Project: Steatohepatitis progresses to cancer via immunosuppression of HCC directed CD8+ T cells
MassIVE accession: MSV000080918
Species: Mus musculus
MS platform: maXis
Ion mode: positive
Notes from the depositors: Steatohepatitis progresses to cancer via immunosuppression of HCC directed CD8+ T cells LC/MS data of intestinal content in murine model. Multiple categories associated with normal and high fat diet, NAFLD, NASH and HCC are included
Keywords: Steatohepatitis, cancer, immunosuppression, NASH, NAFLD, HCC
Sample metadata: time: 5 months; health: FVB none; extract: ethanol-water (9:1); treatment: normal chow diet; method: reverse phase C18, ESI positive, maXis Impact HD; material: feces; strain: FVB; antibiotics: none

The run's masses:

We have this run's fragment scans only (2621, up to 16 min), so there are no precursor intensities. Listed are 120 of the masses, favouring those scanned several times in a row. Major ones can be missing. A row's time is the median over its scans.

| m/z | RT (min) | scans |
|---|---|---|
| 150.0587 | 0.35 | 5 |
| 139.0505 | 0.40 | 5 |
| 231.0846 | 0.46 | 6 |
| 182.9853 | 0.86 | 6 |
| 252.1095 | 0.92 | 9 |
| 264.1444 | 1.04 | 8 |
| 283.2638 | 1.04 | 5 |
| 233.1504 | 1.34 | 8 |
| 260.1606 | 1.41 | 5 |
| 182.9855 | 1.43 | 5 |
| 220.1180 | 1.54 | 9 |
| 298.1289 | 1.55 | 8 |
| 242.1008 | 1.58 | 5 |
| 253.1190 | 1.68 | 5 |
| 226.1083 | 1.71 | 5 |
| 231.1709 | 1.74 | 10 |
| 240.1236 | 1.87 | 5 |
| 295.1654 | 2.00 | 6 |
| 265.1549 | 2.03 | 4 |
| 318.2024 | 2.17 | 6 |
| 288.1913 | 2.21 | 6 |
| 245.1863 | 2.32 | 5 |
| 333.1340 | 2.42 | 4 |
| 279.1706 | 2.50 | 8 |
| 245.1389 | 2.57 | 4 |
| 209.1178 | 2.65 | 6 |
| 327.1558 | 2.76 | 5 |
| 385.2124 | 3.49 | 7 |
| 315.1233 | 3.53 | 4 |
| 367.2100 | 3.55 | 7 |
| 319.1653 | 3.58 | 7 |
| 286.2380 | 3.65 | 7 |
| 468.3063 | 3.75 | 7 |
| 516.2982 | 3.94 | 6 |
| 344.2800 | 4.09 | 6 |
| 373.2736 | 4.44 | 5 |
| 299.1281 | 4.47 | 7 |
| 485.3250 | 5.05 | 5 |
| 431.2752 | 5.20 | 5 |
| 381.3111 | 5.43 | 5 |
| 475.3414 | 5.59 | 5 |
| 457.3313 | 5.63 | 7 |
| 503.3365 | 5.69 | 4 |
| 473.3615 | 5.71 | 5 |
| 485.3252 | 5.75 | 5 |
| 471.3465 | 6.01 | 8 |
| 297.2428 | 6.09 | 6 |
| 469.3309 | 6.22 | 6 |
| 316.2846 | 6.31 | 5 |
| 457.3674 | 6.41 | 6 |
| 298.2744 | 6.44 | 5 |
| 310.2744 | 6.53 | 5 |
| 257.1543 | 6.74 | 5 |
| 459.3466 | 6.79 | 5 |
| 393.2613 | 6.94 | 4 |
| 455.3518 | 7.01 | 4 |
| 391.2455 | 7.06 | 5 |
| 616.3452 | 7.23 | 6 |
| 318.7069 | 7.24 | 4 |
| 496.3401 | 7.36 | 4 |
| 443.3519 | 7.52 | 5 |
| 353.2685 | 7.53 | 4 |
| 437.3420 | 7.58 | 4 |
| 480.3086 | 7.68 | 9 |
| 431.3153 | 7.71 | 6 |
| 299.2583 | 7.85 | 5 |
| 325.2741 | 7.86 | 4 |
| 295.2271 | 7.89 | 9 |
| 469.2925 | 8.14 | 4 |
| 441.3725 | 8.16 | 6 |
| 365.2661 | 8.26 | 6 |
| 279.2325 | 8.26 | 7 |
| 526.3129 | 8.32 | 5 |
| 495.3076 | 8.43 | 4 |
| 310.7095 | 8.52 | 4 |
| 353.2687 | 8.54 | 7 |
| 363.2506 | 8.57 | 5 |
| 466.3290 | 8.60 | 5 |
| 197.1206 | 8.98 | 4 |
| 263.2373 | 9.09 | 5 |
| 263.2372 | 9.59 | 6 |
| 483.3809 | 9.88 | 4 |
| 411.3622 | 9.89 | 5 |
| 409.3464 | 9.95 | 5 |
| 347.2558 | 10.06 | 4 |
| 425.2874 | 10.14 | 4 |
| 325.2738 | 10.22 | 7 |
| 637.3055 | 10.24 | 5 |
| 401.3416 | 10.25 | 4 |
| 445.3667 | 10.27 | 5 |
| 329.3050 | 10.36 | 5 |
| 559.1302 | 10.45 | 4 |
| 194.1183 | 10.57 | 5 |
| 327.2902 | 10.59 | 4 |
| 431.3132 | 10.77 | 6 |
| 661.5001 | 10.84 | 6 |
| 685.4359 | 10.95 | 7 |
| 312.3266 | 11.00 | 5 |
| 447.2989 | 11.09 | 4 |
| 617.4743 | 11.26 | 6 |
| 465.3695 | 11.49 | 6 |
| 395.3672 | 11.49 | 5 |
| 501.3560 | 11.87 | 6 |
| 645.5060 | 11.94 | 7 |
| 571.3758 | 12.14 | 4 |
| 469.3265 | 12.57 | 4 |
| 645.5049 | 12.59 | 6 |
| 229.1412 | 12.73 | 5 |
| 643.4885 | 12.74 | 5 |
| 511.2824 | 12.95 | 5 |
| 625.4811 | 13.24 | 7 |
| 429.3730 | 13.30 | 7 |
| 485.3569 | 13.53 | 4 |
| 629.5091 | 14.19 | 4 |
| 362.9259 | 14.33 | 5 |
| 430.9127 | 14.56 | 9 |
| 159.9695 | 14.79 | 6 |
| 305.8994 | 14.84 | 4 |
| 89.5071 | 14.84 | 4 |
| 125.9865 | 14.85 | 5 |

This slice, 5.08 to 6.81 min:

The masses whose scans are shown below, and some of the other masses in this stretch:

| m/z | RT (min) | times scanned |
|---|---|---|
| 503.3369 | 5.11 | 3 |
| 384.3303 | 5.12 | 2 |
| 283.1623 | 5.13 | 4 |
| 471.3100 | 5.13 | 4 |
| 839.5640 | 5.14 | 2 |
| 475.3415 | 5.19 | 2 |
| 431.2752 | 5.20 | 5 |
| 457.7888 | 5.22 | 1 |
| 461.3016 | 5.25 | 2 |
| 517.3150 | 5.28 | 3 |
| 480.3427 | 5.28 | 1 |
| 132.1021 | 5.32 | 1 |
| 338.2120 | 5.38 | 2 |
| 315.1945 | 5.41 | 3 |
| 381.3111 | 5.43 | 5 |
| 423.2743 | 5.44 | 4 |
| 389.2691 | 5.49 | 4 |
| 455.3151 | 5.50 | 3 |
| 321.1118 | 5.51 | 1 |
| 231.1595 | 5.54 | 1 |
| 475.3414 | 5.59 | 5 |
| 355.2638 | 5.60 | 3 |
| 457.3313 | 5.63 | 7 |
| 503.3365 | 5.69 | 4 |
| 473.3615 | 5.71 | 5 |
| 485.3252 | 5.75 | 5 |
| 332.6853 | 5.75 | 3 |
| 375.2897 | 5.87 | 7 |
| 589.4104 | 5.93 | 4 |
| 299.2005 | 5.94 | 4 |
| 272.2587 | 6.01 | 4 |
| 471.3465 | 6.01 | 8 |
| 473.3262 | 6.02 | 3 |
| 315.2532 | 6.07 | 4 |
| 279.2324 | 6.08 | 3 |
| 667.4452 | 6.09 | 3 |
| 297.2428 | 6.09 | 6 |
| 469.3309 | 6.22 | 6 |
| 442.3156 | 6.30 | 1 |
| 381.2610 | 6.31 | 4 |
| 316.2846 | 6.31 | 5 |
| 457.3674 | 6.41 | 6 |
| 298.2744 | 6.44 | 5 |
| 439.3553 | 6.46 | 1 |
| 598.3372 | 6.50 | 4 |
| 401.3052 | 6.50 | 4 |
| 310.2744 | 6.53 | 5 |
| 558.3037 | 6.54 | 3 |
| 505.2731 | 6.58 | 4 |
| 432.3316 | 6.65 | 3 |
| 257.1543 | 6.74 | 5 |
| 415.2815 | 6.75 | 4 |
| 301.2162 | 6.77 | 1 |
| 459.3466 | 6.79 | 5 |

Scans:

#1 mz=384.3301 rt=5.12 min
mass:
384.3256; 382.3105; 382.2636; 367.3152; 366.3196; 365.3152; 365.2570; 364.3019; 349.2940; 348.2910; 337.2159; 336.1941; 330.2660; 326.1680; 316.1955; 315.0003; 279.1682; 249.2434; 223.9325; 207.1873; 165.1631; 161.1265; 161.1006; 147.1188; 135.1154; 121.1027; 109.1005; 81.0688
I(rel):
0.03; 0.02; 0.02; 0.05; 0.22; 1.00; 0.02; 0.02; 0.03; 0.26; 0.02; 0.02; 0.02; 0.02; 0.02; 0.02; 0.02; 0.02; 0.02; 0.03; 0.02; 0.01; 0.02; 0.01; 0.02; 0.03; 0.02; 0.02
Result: Ion formula probably C22H43N2O3+. What was isolated is the M+1 isotope of that ion.

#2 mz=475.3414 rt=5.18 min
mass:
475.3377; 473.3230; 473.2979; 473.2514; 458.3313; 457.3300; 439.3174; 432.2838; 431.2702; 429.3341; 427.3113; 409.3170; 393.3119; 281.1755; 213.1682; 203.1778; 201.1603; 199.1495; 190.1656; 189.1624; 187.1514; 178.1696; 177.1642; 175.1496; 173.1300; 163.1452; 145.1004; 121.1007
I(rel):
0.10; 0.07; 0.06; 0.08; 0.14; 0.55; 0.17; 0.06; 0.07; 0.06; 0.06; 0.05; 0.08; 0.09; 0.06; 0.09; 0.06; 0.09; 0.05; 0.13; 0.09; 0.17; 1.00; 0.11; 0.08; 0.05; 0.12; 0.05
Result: Ion formula probably C29H47O5+. A better scan would help confirm this.
Annotated peaks: 475.3377 = C29H47O5+ (precursor); 457.3300 = C29H45O4+ (H2O lost); 281.1755 = C16H25O4+; 177.1642 = C13H21+; 145.1004 = C11H13+; 121.1007 = C9H13+

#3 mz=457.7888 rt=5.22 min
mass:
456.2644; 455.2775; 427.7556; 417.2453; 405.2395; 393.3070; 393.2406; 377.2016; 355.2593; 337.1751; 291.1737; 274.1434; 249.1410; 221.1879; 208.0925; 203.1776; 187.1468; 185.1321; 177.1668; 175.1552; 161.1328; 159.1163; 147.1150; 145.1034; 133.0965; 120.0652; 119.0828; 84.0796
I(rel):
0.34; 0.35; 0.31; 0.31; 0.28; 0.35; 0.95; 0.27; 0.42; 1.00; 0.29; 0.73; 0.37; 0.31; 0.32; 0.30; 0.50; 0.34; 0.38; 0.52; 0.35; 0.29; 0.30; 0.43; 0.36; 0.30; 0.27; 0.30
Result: Small ions: 161.1328 C12H17+, 159.1163 C12H15+, 120.0652 C4H10NO3+. No formula scored well. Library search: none.

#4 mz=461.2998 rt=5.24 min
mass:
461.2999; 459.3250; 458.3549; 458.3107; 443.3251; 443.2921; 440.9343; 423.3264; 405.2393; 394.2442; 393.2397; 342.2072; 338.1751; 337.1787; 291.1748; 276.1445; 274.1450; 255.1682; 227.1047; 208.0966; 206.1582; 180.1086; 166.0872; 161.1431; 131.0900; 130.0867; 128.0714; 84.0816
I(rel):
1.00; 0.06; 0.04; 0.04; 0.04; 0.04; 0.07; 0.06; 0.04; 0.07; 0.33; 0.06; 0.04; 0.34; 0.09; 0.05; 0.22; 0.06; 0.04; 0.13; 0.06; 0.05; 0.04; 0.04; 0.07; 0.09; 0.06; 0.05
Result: Small ions: 166.0872 C9H12NO2+, 130.0867 C6H12NO2+, 128.0714 C6H10NO2+, 84.0816 C5H10N+. No formula scored well. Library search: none.

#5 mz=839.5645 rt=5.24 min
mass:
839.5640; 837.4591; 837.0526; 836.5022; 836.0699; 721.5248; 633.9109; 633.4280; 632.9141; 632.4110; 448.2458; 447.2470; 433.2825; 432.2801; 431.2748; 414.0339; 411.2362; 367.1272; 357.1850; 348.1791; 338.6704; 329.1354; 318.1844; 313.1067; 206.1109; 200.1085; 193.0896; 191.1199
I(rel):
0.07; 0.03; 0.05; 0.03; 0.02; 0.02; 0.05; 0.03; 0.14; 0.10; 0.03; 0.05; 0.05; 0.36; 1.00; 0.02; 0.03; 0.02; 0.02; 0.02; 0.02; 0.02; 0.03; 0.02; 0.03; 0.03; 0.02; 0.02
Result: Composition C48H80NaO10+; not identified further. Class: Steroids and steroid derivatives.
Annotated peaks: 839.5640 = C48H80NaO10+ (precursor); 431.2748 = C33H35+

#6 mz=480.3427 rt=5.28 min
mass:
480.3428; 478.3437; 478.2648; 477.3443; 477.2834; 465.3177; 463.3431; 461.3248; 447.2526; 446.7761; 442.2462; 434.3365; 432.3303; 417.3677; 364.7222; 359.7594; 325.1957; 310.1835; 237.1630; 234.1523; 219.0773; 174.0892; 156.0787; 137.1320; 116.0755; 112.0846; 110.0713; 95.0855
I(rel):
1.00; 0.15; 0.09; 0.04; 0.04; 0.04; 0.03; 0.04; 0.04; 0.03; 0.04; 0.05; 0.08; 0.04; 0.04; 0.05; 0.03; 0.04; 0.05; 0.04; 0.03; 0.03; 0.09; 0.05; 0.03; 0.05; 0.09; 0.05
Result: Precursor loses CH2O2 to 434.3365. Small ions: 137.1320 C10H17+, 110.0713 C5H8N3+, 95.0855 C7H11+. No formula scored well. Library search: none.

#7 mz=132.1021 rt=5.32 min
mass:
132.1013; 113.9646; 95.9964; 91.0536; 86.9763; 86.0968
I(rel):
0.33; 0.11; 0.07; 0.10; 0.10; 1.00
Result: C6H14NO2+; most likely C6H13NO2 as [M+H]+. No structure assigned. Class: Carboxylic acids and derivatives.
Possible structures for C6H13NO2 [M+H]+ (probability): Leucine, CC(C)CC(N)C(=O)O, p=36%; something else, p=64%
Annotated peaks: 132.1013 = C6H14NO2+ (precursor); 86.0968 = C5H12N+ (CH2O2 lost)

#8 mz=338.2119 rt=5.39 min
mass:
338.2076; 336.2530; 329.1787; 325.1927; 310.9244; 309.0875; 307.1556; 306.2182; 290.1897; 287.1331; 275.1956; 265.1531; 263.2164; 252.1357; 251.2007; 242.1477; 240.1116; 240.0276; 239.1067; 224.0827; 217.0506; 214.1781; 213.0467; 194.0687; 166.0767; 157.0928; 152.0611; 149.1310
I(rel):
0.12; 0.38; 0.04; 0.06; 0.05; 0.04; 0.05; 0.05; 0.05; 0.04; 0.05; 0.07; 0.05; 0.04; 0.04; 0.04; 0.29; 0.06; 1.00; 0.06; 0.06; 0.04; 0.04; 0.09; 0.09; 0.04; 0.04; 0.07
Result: Ion formula probably C22H28NO2+.
Annotated peaks: 290.1897 = C21H24N+ (CH4O2 lost); 239.1067 = C16H15O2+ (C6H13N lost)

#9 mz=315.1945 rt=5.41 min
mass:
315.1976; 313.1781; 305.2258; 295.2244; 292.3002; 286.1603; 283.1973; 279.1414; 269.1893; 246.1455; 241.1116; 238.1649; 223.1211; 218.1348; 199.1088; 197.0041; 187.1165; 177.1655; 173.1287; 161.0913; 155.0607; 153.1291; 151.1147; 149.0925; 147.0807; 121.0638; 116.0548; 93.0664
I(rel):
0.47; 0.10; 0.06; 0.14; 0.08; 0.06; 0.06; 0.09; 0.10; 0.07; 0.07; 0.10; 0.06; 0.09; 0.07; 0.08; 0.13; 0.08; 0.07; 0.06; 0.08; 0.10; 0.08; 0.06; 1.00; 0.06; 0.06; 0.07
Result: Composition C20H27O3+; not identified further. A better scan would help confirm this.
Annotated peaks: 315.1976 = C20H27O3+ (precursor); 269.1893 = C19H25O+ (CH2O2 lost); 147.0807 = C10H11O+

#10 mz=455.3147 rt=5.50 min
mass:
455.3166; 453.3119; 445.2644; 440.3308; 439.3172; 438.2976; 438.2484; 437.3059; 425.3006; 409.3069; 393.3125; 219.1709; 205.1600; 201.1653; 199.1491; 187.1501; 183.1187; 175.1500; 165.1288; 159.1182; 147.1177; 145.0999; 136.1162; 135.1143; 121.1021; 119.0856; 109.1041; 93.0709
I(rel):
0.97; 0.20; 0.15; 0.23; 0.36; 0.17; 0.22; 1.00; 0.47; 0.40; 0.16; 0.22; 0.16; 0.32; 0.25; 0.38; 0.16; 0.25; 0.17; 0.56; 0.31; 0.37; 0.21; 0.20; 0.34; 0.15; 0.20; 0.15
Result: Ion formula probably C29H43O4+.

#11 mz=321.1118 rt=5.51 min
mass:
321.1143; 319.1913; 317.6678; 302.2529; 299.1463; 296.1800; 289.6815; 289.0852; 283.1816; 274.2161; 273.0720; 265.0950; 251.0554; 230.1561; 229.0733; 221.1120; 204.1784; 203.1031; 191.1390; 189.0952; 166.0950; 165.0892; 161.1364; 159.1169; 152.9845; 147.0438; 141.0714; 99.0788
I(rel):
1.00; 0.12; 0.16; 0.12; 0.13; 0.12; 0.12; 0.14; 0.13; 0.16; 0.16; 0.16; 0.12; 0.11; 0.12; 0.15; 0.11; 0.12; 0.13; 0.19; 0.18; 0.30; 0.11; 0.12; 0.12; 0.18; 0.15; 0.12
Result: Ion formula probably C20H17O4+. This spectrum alone may not be enough to confirm it. Some main peaks are unassigned, so the spectrum may be mixed.

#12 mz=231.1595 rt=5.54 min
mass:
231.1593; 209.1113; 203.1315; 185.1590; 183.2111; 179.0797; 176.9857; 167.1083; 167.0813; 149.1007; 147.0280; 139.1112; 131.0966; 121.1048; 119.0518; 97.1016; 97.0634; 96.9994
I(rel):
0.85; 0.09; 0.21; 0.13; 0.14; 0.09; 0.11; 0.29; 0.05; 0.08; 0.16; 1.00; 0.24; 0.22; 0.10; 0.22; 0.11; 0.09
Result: Ion formula probably C12H23O4+.

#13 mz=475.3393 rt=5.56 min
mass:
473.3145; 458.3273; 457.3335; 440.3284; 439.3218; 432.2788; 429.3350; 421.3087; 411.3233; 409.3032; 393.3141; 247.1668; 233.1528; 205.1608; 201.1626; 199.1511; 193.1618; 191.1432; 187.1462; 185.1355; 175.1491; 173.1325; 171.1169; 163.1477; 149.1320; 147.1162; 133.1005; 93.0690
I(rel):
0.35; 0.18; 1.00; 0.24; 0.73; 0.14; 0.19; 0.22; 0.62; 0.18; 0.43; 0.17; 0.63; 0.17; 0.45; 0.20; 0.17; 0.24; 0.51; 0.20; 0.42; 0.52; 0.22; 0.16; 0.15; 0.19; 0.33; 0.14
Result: Precursor loses CH2O2 to 429.3350, 3 H2O to 421.3087, CH2O2 + H2O to 411.3233. Small ions: 173.1325 C13H17+, 171.1169 C13H15+, 163.1477 C12H19+, 149.1320 C11H17+. No formula scored well. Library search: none.

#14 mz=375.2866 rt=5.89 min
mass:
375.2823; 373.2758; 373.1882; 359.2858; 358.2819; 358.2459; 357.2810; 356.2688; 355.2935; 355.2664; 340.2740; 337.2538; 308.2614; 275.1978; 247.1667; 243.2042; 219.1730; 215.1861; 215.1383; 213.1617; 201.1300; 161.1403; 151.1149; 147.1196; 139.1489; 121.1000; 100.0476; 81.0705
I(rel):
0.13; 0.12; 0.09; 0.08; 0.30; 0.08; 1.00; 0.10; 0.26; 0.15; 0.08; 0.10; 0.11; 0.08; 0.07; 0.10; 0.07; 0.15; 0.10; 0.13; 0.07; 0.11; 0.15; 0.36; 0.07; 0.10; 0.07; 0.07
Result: Small ions: 161.1403 C6H17N4O+, 139.1489 C10H19+, 81.0705 C6H9+. No formula scored well. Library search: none.

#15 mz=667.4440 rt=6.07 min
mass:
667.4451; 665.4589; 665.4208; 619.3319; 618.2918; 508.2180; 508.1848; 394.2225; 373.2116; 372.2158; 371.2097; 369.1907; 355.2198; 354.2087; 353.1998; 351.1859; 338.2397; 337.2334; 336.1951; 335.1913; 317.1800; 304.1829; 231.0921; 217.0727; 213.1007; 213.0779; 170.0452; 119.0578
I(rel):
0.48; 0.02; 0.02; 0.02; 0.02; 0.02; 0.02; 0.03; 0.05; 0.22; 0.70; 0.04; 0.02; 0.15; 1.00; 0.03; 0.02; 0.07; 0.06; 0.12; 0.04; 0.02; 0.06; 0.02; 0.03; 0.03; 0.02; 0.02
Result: Tentative formulas, best first: C36H64N2O7P+, score 0.13. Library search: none.

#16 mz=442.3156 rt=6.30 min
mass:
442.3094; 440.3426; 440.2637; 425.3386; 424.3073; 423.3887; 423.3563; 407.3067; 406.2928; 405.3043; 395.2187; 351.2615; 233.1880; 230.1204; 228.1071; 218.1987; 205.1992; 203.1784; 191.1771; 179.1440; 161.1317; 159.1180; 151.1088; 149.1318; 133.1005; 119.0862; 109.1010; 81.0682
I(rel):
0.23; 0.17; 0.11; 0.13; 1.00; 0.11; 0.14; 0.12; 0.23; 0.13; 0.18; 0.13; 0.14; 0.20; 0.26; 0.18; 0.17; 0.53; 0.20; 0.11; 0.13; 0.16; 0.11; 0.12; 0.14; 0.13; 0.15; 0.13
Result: Ion formula probably C24H44NO6+.

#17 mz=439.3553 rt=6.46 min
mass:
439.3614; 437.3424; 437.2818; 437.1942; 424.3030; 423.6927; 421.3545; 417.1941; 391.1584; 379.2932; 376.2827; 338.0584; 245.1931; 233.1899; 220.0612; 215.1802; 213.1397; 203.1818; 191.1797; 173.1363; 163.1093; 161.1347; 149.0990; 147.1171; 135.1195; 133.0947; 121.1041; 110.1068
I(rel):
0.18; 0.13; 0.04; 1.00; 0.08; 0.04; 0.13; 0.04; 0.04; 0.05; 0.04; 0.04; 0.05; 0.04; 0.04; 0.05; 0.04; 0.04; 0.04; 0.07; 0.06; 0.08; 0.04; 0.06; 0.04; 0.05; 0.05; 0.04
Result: Ion formula probably C30H47O2+. A better scan would help confirm this. Some main peaks are unassigned, so the spectrum may be mixed.

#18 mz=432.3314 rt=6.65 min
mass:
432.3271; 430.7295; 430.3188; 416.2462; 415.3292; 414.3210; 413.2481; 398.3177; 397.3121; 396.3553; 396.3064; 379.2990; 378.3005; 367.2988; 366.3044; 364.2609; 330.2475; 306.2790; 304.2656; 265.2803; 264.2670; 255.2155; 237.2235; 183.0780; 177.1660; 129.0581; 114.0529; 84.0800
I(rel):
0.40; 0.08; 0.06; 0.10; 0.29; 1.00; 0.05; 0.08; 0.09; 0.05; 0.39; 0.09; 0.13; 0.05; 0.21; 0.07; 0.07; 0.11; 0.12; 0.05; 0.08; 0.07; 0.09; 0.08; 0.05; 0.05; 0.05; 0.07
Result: Ion formula probably C23H46NO6+.
Annotated peaks: 414.3210 = C23H44NO5+ (H2O lost); 378.3005 = C23H40NO3+ (3 H2O lost); 306.2790 = C20H36NO+; 84.0800 = C5H10N+

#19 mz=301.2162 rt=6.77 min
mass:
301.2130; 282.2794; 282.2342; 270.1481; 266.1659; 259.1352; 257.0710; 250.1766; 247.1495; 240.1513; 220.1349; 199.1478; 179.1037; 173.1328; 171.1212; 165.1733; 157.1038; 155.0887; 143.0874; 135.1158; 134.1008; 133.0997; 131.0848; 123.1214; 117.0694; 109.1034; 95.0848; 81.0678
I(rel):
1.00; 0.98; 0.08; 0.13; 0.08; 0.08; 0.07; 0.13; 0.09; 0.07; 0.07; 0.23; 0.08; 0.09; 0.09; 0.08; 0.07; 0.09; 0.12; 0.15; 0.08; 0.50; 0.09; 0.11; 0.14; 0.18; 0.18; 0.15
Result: Small ions: 173.1328 C13H17+, 117.0694 C9H9+. No formula scored well. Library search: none.

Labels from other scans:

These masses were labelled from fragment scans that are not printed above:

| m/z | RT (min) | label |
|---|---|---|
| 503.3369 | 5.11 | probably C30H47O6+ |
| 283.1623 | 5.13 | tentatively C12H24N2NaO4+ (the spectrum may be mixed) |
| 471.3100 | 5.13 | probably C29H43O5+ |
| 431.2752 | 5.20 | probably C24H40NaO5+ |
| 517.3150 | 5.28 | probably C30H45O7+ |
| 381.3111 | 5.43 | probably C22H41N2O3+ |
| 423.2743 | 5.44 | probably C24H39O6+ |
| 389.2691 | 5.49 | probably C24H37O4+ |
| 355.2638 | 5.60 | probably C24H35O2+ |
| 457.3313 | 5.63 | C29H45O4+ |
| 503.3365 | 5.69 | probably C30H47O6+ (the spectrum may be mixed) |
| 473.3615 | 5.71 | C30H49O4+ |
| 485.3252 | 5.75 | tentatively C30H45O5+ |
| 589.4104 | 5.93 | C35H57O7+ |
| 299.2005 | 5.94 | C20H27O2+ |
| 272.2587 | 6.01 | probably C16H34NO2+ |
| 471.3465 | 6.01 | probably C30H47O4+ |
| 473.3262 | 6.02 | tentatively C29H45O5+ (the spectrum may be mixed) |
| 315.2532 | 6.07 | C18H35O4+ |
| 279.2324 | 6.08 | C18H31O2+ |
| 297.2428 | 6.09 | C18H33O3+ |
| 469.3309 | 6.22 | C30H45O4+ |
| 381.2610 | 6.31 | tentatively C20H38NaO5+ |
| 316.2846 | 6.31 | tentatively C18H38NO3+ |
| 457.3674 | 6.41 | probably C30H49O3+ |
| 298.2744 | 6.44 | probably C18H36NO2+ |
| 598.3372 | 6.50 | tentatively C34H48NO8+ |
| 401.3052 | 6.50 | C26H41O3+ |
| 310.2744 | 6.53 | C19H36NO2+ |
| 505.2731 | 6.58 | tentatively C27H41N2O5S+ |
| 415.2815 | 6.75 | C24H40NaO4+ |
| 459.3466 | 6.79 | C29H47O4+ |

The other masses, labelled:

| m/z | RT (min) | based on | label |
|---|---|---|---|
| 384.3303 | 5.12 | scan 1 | perhaps an isotope peak of C22H43N2O3+ |
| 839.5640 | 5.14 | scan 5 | C48H80NaO10+ |
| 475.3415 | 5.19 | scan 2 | tentatively C29H47O5+ |
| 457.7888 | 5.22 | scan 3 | unlabelled |
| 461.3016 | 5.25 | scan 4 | unlabelled |
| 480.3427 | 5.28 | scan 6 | unlabelled |
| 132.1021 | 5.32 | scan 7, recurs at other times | probably C6H13NO2 [M+H]+ (perhaps background, or a peak's tail) |
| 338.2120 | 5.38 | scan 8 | tentatively C22H28NO2+ |
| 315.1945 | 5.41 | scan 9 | probably C20H27O3+ |
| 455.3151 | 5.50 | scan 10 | tentatively C29H43O4+ |
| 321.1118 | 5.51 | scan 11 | tentatively C20H17O4+ (the spectrum may be mixed) |
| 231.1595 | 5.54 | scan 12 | tentatively C12H23O4+ |
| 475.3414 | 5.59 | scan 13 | unlabelled |
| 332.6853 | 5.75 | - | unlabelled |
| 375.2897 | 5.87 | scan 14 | unlabelled |
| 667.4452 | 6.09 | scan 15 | unlabelled |
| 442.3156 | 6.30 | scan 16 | tentatively C24H44NO6+ |
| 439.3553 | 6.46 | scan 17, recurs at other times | tentatively C30H47O2+ (the spectrum may be mixed) (perhaps background, or a peak's tail) |
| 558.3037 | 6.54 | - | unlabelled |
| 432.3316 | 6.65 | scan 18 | tentatively C23H46NO6+ |
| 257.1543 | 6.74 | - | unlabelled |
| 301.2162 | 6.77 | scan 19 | unlabelled |